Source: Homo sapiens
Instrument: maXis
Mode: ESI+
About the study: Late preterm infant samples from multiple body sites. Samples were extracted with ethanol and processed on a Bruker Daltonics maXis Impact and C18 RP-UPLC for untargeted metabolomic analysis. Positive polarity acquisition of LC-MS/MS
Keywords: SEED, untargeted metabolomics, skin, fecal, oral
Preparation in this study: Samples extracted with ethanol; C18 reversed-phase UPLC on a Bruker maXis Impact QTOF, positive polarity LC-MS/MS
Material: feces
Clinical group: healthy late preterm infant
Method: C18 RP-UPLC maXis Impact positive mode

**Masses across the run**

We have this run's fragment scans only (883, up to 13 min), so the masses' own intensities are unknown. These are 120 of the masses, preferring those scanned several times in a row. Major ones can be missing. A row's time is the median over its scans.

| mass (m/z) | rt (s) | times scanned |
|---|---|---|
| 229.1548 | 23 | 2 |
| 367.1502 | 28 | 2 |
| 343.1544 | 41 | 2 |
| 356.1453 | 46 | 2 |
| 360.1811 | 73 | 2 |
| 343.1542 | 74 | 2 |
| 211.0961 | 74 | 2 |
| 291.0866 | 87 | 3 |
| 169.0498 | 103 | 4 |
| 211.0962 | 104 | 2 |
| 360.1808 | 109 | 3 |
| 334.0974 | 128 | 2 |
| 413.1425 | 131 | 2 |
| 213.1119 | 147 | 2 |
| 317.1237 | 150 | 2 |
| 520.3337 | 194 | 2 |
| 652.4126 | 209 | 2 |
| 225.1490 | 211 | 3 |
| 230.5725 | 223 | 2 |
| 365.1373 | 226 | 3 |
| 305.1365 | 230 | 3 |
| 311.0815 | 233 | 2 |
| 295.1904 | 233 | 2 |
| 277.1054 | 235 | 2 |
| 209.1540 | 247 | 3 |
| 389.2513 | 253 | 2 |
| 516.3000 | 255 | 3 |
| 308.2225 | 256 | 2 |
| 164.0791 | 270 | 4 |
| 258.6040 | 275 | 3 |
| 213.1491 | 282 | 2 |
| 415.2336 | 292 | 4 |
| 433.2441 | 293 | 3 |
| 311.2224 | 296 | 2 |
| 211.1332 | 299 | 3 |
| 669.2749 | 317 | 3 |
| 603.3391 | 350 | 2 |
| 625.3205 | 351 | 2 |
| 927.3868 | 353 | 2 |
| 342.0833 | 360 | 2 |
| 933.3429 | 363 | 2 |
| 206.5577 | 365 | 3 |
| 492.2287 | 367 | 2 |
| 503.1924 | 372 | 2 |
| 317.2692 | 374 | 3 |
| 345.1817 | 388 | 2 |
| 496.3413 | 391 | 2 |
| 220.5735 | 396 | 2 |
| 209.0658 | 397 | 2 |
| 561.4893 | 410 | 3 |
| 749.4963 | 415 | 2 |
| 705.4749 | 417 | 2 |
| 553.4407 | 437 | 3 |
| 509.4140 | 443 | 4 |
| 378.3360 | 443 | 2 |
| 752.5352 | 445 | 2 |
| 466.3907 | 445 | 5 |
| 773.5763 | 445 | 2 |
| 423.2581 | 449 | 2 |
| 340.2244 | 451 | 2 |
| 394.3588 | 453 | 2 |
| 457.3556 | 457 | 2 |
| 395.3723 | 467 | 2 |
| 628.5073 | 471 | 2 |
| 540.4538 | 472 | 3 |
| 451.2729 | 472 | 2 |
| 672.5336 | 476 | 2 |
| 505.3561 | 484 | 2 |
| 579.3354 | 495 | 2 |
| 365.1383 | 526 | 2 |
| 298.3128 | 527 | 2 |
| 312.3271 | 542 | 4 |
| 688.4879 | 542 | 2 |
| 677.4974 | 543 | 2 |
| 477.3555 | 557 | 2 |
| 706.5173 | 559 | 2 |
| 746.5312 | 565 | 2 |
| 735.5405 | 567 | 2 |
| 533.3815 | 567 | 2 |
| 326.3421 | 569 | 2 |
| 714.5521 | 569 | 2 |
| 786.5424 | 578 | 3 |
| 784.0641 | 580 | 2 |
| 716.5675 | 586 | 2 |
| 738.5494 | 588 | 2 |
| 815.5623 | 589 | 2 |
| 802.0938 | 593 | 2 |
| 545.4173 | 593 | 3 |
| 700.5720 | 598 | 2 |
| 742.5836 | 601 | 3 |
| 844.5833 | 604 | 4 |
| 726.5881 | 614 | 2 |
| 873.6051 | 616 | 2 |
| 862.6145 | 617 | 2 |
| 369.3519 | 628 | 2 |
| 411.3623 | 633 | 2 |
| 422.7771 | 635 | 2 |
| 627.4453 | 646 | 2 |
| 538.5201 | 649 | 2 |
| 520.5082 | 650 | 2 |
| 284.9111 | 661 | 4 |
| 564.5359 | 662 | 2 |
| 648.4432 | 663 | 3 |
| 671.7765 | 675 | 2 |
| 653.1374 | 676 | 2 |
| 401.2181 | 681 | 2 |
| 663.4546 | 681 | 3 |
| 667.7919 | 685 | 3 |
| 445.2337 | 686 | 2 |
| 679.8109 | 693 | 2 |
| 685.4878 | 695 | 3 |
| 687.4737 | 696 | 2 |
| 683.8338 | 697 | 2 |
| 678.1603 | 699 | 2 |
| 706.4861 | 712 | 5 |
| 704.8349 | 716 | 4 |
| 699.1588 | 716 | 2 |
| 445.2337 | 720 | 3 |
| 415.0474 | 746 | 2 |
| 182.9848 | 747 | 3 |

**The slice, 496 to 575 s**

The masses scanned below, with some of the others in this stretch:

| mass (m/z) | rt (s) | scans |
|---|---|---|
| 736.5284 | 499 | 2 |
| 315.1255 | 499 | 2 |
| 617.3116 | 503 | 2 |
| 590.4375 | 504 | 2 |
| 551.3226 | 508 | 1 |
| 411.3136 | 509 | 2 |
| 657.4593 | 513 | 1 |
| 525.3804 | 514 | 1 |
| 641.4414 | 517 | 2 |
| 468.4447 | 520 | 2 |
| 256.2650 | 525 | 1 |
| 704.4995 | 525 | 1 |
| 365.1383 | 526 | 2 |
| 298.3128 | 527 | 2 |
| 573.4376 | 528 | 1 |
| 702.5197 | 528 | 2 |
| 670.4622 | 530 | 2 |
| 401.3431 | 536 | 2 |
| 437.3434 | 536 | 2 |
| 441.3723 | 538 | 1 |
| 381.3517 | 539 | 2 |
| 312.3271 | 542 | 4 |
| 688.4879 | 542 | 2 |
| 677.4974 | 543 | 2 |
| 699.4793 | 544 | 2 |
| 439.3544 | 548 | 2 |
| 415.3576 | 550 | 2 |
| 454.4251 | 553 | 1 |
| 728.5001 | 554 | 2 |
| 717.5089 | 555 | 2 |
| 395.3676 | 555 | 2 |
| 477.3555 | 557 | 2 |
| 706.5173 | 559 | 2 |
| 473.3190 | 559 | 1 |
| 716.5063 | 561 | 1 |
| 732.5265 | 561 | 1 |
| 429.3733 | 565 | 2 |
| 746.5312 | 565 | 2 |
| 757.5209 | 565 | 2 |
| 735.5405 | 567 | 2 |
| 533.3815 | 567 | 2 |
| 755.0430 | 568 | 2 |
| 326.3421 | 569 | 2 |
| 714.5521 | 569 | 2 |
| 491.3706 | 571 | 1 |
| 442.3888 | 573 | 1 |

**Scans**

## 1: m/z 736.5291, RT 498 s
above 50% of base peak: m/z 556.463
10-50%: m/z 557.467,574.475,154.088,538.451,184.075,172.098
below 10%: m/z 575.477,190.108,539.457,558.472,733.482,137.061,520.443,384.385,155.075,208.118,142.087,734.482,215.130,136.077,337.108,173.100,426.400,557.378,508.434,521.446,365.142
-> Neutral losses: C6H10O5 to 574.475. Candidate ion formulas, none certain: C40H76NNaO7P+ 0.09.

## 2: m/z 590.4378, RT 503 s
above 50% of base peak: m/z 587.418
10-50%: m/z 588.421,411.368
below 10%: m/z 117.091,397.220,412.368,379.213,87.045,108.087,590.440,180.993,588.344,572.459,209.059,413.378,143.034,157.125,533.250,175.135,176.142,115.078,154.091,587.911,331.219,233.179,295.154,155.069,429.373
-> By mass alone: 117.091 C6H13O2+. Candidate ion formulas, none certain: C30H60N3O8+ 0.13.

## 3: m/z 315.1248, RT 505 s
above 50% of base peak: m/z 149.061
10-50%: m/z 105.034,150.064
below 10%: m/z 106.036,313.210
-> [M+H]+ of C18H18O5; probably Diethylene glycol dibenzoate, O=C(OCCOCCOC(=O)c1ccccc1)c1ccccc1 or a near isomer. Confidence 0.89.
Peaks:
- 105.034 C7H5O+
- 149.061 C9H9O2+
Candidates for C18H18O5 [M+H]+, with the chance of each:
- 42% Diethylene glycol dibenzoate, O=C(OCCOCCOC(=O)c1ccccc1)c1ccccc1
- 58% something else

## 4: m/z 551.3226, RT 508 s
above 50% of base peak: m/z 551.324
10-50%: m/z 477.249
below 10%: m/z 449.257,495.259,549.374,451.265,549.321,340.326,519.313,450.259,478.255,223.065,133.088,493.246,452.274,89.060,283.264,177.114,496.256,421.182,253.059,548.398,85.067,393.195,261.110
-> Neutral losses: C4H8 to 495.259. By mass alone: 89.060 C4H9O2+.

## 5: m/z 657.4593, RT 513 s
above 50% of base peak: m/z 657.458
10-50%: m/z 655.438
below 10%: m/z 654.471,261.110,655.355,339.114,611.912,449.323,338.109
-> Tentative composition C34H66NaO10+. A better scan would help confirm this.

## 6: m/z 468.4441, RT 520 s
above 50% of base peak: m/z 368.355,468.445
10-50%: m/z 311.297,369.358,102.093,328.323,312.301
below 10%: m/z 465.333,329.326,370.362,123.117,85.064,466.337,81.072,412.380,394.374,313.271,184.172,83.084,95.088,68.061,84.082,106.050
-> Tentatively CCCCCCCCCCCCCCCCCC(=O)OCCN1C(C)(C)CC(O)CC1(C)C or a related isomer (C29H57NO3, [M+H]+). Confidence 0.69.
Peaks:
- 85.064 C5H9O+
- 123.117 C9H15+
- 311.297 C20H39O2+
- 328.323 C20H42NO2+
- 368.355 C23H46NO2+
- 468.445 C29H58NO3+ (precursor)

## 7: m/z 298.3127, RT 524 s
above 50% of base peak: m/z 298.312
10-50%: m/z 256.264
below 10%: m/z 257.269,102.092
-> [M+H]+ of C19H39NO; probably 3-methylbutan-1-amine tetradecanoyl chloride, CCCCCCCCCCCCCC(=O)NCCC(C)C or a near isomer. Confidence 0.76. Likely class: Fatty Acyls. A better scan would help confirm this.
Peaks:
- 102.092 C5H12NO+
- 256.264 C16H34NO+ (loss of C3H6)
- 298.312 C19H40NO+ (precursor)

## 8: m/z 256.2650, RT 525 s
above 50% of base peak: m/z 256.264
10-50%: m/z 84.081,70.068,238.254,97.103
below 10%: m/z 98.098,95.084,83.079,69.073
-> Tentative composition C16H34NO+. A better scan would help confirm this.

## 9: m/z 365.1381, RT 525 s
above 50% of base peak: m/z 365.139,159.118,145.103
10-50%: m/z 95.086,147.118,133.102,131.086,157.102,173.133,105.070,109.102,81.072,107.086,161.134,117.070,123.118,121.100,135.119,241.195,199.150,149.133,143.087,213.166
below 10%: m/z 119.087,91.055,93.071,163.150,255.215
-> Tentative composition C22H21O5+. Confidence 0.64.
Peaks:
- 91.055 C7H7+
- 93.071 C7H9+
- 95.086 C7H11+
- 105.070 C8H9+
- 107.086 C8H11+
- 109.102 C8H13+
- 117.070 C9H9+
- 131.086 C10H11+
- 133.102 C10H13+
- 147.118 C11H15+
- 157.102 C12H13+
- 159.118 C12H15+
- 365.139 C22H21O5+ (precursor)

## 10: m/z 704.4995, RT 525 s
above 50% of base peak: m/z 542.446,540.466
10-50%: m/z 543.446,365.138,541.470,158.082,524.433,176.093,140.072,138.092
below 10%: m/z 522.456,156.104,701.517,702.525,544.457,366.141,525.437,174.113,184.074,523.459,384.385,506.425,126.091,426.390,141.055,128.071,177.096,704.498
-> Neutral losses: C6H10O5 to 542.446. By mass alone: 158.082 C7H12NO3+, 138.092 C8H12NO+.

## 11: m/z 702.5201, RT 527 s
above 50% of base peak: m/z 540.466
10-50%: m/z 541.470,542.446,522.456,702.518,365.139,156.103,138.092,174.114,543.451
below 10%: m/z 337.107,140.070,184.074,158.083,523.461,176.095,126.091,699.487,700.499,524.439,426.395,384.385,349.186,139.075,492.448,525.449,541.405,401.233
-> Tentatively the lipid HexCer 32:2;O4 (C38H71NO10, [M+H]+). Confidence 0.59.
Peaks:
- 126.091 C7H12NO+
- 138.092 C8H12NO+
- 140.070 C7H10NO2+
- 156.103 C8H14NO2+
- 174.114 C8H16NO3+
- 384.385 C24H50NO2+
- 426.395 C26H52NO3+
- 540.466 C32H62NO5+
- 702.518 C38H72NO10+ (precursor)

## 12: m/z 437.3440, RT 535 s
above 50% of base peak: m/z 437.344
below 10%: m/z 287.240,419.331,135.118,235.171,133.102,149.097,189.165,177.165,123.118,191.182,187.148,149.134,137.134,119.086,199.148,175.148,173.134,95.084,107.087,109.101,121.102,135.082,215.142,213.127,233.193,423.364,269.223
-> Tentative composition C30H45O2+. Confidence 0.52.
Peaks:
- 109.101 C8H13+
- 119.086 C9H11+
- 121.102 C9H13+
- 123.118 C9H15+
- 133.102 C10H13+
- 135.118 C10H15+
- 149.097 C10H13O+
- 175.148 C13H19+
- 177.165 C13H21+
- 187.148 C14H19+
- 189.165 C14H21+
- 199.148 C15H19+
- 213.127 C15H17O+
- 215.142 C15H19O+
- 419.331 C30H43O+ (loss of H2O)
- 437.344 C30H45O2+ (precursor)

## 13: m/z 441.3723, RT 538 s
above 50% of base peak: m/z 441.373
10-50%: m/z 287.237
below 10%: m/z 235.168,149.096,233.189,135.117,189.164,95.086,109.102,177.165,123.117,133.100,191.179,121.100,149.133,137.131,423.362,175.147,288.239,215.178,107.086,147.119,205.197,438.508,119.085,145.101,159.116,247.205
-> [M+H]+ of C30H48O2, probably 11-oxo-alpha-amyrin, CC1CCC2(C)CCC3(C)C(=CC(=O)C4C5(C)CCC(O)C(C)(C)C5CCC43C)C2C1C. Confidence 0.72. Likely class: Prenol lipids.
Peaks:
- 95.086 C7H11+
- 107.086 C8H11+
- 109.102 C8H13+
- 119.085 C9H11+
- 121.100 C9H13+
- 123.117 C9H15+
- 135.117 C10H15+
- 145.101 C11H13+
- 149.096 C10H13O+
- 149.133 C11H17+
- 159.116 C12H15+
- 177.165 C13H21+
- 189.164 C14H21+
- 233.189 C16H25O+
- 247.205 C17H27O+
- 287.237 C20H31O+
- 423.362 C30H47O+ (loss of H2O)
- 441.373 C30H49O2+ (precursor)
Candidates for C30H48O2 [M+H]+, with the chance of each:
- 72% 11-oxo-alpha-amyrin, CC1CCC2(C)CCC3(C)C(=CC(=O)C4C5(C)CCC(O)C(C)(C)C5CCC43C)C2C1C
- 16% 11-oxo-beta-amyrin, CC1(C)CCC2(C)CCC3(C)C(=CC(=O)C4C5(C)CCC(O)C(C)(C)C5CCC43C)C2C1
- 12% something else

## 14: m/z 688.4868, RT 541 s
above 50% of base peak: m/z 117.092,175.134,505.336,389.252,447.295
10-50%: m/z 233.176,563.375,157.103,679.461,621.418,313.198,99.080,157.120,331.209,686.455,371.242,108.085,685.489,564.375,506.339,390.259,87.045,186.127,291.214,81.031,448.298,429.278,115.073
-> By mass alone: 117.092 C6H13O2+, 87.045 C4H7O2+.

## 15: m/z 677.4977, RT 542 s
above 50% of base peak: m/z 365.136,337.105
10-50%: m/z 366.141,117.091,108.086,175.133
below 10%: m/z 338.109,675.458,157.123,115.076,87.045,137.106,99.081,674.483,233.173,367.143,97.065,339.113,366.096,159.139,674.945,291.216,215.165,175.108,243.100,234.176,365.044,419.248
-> By mass alone: 115.076 C6H11O2+, 99.081 C6H11O+.

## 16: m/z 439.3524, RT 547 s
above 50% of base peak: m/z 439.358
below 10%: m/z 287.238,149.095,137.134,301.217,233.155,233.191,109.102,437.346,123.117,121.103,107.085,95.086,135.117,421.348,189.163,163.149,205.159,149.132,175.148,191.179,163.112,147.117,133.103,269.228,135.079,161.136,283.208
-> By mass alone: 163.149 C12H19+, 163.112 C11H15O+, 149.132 C11H17+, 147.117 C11H15+, 135.117 C10H15+, 123.117 C9H15+, 109.102 C8H13+, 95.086 C7H11+.

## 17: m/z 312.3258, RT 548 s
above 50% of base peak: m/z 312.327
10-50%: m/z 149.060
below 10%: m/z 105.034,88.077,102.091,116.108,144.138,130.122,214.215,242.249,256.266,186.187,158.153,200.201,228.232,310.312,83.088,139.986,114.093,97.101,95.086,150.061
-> Tentative composition C20H42NO+.

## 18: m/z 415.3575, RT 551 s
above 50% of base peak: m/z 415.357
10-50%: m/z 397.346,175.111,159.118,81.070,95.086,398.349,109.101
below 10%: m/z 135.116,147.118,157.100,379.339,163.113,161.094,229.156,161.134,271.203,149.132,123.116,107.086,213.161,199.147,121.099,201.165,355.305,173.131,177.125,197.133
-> Ion C28H47O2+, likely [M+H]+ of C28H46O2; structure open. Confidence 0.78. Likely class: Steroids and steroid derivatives. A better scan would help confirm this.
Peaks:
- 81.070 C6H9+
- 95.086 C7H11+
- 107.086 C8H11+
- 109.101 C8H13+
- 123.116 C9H15+
- 159.118 C12H15+
- 161.134 C12H17+
- 175.111 C12H15O+
- 197.133 C15H17+
- 199.147 C15H19+
- 397.346 C28H45O+ (loss of H2O)
- 415.357 C28H47O2+ (precursor)
Candidates for C28H46O2 [M+H]+, with the chance of each:
- 16% 7-Ketocampesterol, CC(C)C(C)CCC(C)C1CCC2C3C(=O)C=C4CC(O)CCC4(C)C3CCC12C
- 9% CCC(CCCC1CCC2C3C(=O)C=C4CC(O)CCC4(C)C3CCC12C)C(C)C
- 6% CC(CCCC(C)(C)C)C1CCC2C3C(=O)C=C4CC(O)CCC4(C)C3CCC12C
- 69% something else

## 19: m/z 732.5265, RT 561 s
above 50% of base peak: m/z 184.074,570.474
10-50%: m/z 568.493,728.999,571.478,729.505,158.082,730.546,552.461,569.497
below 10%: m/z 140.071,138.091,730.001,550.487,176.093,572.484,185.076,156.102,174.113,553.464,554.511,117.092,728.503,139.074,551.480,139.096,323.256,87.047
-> Neutral losses: C6H10O5 to 570.474, C6H12O6 to 552.461. By mass alone: 158.082 C7H12NO3+, 140.071 C7H10NO2+.

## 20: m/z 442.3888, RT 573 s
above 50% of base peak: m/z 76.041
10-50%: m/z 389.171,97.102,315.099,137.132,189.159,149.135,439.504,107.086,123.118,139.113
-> Tentative composition C26H52NO4+.

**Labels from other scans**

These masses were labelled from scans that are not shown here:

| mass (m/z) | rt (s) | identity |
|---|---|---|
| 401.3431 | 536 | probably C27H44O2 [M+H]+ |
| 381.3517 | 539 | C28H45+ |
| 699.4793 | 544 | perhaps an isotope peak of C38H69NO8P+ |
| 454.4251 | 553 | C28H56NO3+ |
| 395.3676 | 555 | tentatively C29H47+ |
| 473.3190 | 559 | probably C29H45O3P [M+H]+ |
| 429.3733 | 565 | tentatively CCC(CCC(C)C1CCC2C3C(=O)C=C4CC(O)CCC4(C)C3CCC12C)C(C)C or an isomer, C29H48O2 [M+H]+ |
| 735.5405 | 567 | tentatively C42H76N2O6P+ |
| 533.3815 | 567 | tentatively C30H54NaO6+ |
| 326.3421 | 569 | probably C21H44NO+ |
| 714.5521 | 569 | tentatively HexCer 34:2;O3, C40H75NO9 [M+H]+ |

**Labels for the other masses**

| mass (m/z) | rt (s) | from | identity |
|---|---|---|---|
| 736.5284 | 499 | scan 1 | unassigned |
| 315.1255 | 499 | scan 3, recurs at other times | likely Diethylene glycol dibenzoate or an isomer, C18H18O5 [M+H]+, usually a lab contaminant (perhaps background, or a peak's tail) |
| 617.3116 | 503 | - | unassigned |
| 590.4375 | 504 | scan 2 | unassigned |
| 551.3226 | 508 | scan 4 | unassigned |
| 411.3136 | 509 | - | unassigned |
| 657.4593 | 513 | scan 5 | tentatively C34H66NaO10+ |
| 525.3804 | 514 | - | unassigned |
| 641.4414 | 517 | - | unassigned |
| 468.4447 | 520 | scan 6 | tentatively CCCCCCCCCCCCCCCCCC(=O)OCCN1C(C)(C)CC(O)CC1(C)C or an isomer, C29H57NO3 [M+H]+, usually a lab contaminant |
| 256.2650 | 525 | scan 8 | tentatively C16H34NO+ |
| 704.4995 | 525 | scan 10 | unassigned |
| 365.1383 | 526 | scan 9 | tentatively C22H21O5+ |
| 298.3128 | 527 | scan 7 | likely 3-methylbutan-1-amine tetradecanoyl chloride or an isomer, C19H39NO [M+H]+ |
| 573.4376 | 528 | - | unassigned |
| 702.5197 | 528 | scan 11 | tentatively HexCer 32:2;O4, C38H71NO10 [M+H]+ |
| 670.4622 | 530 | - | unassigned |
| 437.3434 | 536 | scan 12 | tentatively C30H45O2+ |
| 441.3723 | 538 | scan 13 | likely 11-oxo-alpha-amyrin, C30H48O2 [M+H]+ |
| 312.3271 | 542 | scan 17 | tentatively C20H42NO+ |
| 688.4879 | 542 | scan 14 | unassigned |
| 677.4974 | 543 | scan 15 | unassigned |
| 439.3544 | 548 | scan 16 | unassigned |
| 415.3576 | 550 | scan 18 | probably C28H46O2 [M+H]+ |
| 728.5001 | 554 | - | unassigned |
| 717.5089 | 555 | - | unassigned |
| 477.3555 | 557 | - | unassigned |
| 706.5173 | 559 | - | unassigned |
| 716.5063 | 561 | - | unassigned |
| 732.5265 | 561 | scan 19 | unassigned |
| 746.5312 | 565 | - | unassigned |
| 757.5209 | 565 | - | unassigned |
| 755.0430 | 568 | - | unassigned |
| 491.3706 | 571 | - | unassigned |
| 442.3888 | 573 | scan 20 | tentatively C26H52NO4+ |